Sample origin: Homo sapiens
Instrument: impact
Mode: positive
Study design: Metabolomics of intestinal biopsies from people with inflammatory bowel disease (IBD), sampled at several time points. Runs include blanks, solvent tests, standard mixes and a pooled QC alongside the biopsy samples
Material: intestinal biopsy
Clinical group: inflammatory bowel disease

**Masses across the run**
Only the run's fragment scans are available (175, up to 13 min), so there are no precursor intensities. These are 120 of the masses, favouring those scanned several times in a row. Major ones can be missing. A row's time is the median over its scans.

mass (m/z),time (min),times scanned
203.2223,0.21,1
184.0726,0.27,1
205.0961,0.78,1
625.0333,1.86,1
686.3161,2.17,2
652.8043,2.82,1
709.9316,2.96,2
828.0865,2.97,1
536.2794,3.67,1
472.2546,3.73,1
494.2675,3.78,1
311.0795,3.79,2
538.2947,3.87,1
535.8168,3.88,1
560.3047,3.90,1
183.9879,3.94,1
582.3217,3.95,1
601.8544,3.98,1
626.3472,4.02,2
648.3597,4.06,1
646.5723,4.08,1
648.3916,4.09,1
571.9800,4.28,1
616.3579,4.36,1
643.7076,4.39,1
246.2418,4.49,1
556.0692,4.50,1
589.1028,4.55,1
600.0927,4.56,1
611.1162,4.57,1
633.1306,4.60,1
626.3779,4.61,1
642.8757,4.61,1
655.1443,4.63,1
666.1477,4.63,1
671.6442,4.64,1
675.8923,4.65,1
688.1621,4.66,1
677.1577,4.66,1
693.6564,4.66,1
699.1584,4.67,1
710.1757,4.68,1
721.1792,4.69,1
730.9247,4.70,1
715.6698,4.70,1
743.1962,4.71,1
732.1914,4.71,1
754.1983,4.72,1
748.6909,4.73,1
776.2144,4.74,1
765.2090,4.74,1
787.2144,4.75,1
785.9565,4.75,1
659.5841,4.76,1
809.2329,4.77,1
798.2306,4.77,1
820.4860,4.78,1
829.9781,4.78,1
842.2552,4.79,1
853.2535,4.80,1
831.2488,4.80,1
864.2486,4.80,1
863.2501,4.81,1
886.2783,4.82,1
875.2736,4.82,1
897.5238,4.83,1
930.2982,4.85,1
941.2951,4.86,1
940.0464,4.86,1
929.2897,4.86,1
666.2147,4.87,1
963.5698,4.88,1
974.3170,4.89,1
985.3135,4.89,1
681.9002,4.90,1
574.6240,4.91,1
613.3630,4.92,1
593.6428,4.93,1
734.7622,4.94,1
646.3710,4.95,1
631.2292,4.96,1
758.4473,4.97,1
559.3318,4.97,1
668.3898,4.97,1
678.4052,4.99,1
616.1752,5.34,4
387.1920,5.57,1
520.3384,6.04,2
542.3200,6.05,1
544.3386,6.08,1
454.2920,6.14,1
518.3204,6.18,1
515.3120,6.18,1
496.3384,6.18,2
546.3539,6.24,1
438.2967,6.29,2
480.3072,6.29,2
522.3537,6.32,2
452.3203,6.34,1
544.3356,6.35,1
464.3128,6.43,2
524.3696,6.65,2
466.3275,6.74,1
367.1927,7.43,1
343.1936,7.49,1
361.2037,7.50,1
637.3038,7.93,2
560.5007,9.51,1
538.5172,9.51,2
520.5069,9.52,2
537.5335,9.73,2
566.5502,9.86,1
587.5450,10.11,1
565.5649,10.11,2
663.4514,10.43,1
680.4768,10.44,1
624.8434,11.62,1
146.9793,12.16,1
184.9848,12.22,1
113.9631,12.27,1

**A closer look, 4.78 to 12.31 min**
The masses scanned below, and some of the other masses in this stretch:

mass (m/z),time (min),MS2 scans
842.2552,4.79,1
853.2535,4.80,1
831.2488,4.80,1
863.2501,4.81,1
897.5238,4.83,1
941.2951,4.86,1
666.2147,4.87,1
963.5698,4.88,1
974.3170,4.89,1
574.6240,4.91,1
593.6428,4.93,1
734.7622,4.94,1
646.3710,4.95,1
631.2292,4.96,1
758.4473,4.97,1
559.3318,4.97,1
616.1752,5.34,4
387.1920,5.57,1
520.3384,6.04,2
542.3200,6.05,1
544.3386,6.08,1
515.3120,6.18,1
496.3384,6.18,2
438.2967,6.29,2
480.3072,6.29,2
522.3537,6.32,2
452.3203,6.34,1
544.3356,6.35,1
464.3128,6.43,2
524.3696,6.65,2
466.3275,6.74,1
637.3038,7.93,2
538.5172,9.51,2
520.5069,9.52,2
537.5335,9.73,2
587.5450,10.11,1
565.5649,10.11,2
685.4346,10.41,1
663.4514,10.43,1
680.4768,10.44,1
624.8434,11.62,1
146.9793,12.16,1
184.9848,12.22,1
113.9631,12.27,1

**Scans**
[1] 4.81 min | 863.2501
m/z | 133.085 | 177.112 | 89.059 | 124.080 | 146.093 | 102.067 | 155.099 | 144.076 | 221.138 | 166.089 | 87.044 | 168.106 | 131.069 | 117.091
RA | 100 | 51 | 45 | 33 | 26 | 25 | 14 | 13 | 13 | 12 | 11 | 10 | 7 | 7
Fragments with one fitting formula: 133.085 C6H13O3+, 117.091 C6H13O2+, 89.059 C4H9O2+, 87.044 C4H7O2+. No formula scored well. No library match.

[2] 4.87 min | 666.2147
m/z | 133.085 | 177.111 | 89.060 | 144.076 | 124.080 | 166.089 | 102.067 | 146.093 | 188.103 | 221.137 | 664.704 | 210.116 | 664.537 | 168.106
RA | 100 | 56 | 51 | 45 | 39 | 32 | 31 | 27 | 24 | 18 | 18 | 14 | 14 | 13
Fragments with one fitting formula: 133.085 C6H13O3+, 89.060 C4H9O2+. No formula scored well. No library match.

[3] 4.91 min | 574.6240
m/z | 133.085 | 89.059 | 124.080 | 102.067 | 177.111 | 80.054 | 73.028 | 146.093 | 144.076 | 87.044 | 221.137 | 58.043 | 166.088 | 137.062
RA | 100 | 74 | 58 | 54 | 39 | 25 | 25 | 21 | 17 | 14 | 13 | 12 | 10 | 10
Fragments with one fitting formula: 89.059 C4H9O2+, 87.044 C4H7O2+, 73.028 C3H5O2+. No formula scored well. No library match.

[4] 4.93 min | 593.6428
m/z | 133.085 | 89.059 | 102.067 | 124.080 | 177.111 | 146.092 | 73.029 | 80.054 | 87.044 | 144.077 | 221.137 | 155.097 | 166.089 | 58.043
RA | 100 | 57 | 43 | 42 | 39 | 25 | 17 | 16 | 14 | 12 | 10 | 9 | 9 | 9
Fragments with one fitting formula: 89.059 C4H9O2+, 87.044 C4H7O2+. No formula scored well. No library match.

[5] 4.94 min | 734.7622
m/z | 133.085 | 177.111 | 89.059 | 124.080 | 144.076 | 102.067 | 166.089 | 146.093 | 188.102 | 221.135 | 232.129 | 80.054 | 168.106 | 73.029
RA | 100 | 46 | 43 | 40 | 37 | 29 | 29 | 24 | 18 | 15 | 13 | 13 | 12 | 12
Fragments with one fitting formula: 89.059 C4H9O2+, 73.029 C3H5O2+. No formula scored well. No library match.

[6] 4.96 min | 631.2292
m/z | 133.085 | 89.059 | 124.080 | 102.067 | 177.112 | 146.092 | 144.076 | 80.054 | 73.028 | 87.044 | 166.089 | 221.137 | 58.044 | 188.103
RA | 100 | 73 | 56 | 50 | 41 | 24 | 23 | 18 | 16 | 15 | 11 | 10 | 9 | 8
Fragments with one fitting formula: 133.085 C6H13O3+, 89.059 C4H9O2+, 87.044 C4H7O2+, 73.028 C3H5O2+. No formula scored well. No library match.

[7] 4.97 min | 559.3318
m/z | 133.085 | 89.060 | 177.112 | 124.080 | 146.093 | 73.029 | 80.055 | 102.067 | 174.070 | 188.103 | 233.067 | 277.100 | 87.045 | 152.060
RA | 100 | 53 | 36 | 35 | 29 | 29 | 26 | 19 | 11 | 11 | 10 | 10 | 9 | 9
Fragments with one fitting formula: 73.029 C3H5O2+. No formula scored well. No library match.

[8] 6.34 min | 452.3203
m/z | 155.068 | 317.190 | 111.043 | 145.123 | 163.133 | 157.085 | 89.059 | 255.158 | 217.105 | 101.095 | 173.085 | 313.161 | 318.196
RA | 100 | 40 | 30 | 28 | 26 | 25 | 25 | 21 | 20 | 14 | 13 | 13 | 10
Ion formula probably C22H46NO8+. The call may need more than this one scan. Some main peaks are unassigned, so the spectrum may be mixed.

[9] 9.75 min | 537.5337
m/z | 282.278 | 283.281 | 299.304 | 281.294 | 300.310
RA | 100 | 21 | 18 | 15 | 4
Tentatively N-[2-(hexadecanoylamino)ethyl]hexadecanamide, CCCCCCCCCCCCCCCC(=O)NCCNC(=O)CCCCCCCCCCCCCCC or a related isomer (C34H68N2O2, [M+H]+). Likely class: Fatty Acyls.
Peak formulas, by exact mass: m/z 281.294 C18H37N2+ | m/z 282.278 C18H36NO+ | m/z 299.304 C18H39N2O+

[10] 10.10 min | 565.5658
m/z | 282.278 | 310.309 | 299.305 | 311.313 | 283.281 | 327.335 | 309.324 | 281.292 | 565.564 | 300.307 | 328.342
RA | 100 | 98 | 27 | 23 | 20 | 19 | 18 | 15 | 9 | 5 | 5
Likely N-[2-(hexadecanoylamino)ethyl]octadecanamide, CCCCCCCCCCCCCCCCCC(=O)NCCNC(=O)CCCCCCCCCCCCCCC or a close isomer (C36H72N2O2, [M+H]+).
Peak formulas, by exact mass: m/z 282.278 C18H36NO+ | m/z 299.305 C18H39N2O+ | m/z 309.324 C20H41N2+ | m/z 310.309 C20H40NO+ | m/z 327.335 C20H43N2O+ | m/z 565.564 precursor

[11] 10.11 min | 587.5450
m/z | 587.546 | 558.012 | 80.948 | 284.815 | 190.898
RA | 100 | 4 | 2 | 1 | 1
Appears at about the same time as scan 10, and the two masses fit one molecule, C36H72N2O2, as [M+H]+ there and [M+Na]+ here. That would make the ion C36H72N2NaO2+.

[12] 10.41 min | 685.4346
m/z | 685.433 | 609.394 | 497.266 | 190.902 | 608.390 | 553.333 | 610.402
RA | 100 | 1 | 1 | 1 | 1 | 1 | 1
Ion formula probably C42H63NaO4P+. Another ion of the same compound would help confirm this.

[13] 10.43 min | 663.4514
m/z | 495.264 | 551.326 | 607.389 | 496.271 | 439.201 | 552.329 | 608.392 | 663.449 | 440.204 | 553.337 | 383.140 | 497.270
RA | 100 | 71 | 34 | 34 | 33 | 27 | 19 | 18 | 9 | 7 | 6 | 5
C42H63O4P, seen as [M+H]+. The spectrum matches Tris(2,4-di-tert-butylphenyl)phosphate, CC(C)(C)c1ccc(OP(=O)(Oc2ccc(C(C)(C)C)cc2C(C)(C)C)Oc2ccc(C(C)(C)C)cc2C(C)(C)C)c(C(C)(C)C)c1 (MSI level 2).
Peak formulas, by exact mass: m/z 383.140 C22H24O4P+ | m/z 439.201 C26H32O4P+ | m/z 495.264 C30H40O4P+ | m/z 496.271 C30H41O4P+• | m/z 551.326 C34H48O4P+ | m/z 607.389 C38H56O4P+ | m/z 663.449 precursor

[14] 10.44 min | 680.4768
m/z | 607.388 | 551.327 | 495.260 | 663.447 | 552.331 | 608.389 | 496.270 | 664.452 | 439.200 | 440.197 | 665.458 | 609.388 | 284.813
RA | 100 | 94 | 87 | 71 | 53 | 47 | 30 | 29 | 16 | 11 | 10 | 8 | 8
Appears at about the same time as scan 13, and together they fit one molecule, C42H63O4P, as [M+H]+ there and [M+NH4]+ here. Likely Tris(2,4-di-tert-butylphenyl)phosphate, CC(C)(C)c1ccc(OP(=O)(Oc2ccc(C(C)(C)C)cc2C(C)(C)C)Oc2ccc(C(C)(C)C)cc2C(C)(C)C)c(C(C)(C)C)c1 (C42H63O4P, [M+NH4]+).
Peak formulas, by exact mass: m/z 439.200 C26H32O4P+ | m/z 440.197 C25H31NO4P+ | m/z 496.270 C30H41O4P+• | m/z 551.327 C34H48O4P+ | m/z 552.331 C34H49O4P+• | m/z 607.388 C38H56O4P+
Possible structures for C42H63O4P [M+NH4]+ (probability): 0.80 Tris(2,4-di-tert-butylphenyl)phosphate, CC(C)(C)c1ccc(OP(=O)(Oc2ccc(C(C)(C)C)cc2C(C)(C)C)Oc2ccc(C(C)(C)C)cc2C(C)(C)C)c(C(C)(C)C)c1 | 0.20 not listed

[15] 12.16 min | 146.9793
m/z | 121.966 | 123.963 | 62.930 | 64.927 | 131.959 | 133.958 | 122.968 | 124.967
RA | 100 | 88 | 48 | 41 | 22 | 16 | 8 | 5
Reads as inorganic or metal-containing ion.

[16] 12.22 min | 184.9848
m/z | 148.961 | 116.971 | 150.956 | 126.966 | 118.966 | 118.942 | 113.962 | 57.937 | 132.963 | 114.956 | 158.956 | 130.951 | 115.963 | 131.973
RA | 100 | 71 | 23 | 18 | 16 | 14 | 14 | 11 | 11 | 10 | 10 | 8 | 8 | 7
Reads as inorganic or metal-containing ion.

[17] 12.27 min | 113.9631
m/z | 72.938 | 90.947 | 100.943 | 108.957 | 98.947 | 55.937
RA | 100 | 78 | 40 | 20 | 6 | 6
Reads as inorganic or metal-containing ion.

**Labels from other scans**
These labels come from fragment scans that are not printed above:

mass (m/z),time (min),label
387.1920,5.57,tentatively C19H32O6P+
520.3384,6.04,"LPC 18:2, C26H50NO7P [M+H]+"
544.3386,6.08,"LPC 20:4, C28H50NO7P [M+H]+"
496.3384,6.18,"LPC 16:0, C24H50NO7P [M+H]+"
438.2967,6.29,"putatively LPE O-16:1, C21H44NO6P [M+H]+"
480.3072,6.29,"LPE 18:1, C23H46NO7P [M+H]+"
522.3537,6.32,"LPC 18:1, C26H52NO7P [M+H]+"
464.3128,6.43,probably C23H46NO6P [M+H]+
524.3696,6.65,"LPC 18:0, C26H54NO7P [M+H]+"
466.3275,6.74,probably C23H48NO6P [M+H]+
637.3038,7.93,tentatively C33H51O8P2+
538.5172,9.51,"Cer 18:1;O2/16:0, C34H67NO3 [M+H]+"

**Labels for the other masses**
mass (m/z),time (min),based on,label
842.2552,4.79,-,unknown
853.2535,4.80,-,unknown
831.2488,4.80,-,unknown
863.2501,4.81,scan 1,unknown
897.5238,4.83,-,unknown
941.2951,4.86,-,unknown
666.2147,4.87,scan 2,unknown
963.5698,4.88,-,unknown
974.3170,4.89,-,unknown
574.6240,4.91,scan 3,unknown
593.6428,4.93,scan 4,unknown
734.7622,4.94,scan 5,unknown
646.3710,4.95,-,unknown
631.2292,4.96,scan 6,unknown
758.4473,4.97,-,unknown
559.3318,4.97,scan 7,unknown
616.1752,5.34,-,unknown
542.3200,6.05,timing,probably [M+Na]+ of the molecule that gives 520.3384 (LPC 18:2)
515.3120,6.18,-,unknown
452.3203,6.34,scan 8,tentatively C22H46NO8+ (the spectrum may be mixed)
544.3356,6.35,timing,probably [M+Na]+ of the molecule that gives 522.3537 (LPC 18:1)
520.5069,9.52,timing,probably [M+H-H2O]+ of the molecule that gives 538.5172 (Cer 18:1;O2/16:0)
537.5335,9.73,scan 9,"tentatively N-[2-(hexadecanoylamino)ethyl]hexadecanamide or an isomer, C34H68N2O2 [M+H]+, usually a lab contaminant"
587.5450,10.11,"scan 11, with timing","probably [M+Na]+ of the molecule that gives 565.5649 (likely N-[2-(hexadecanoylamino)ethyl]octadecanamide or an isomer), usually a lab contaminant"
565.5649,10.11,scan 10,"likely N-[2-(hexadecanoylamino)ethyl]octadecanamide or an isomer, C36H72N2O2 [M+H]+, usually a lab contaminant"
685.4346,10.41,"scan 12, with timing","probably [M+Na]+ of the molecule that gives 663.4514 (putatively Tris(2,4-di-tert-butylphenyl)phosphate), usually a lab contaminant"
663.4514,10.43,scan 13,"putatively Tris(2,4-di-tert-butylphenyl)phosphate, C42H63O4P [M+H]+, usually a lab contaminant"
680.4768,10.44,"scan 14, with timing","probably [M+NH4]+ of the molecule that gives 663.4514 (putatively Tris(2,4-di-tert-butylphenyl)phosphate), usually a lab contaminant"
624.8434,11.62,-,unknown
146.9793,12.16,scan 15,probably an inorganic or metal-containing ion
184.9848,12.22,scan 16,probably an inorganic or metal-containing ion
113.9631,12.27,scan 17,probably an inorganic or metal-containing ion

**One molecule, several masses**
- At 6.04 min, 2 masses probably come from one molecule, LPC 18:2 (C26H50NO7P): 520.3384 [M+H]+ and 542.3200 [M+Na]+.
- At 6.32 min, 2 masses probably come from one molecule, LPC 18:1 (C26H52NO7P): 522.3537 [M+H]+ and 544.3356 [M+Na]+.
- At 9.51 min, 2 masses probably come from one molecule, Cer 18:1;O2/16:0 (C34H67NO3): 538.5172 [M+H]+ and 520.5069 [M+H-H2O]+.
- At 10.11 min, 2 masses probably come from one molecule, likely N-[2-(hexadecanoylamino)ethyl]octadecanamide or an isomer (C36H72N2O2), usually a lab contaminant: 565.5649 [M+H]+ and 587.5450 [M+Na]+.
- At 10.43 min, 3 masses probably come from one molecule, putatively Tris(2,4-di-tert-butylphenyl)phosphate (C42H63O4P), usually a lab contaminant: 663.4514 [M+H]+, 685.4346 [M+Na]+ and 680.4768 [M+NH4]+.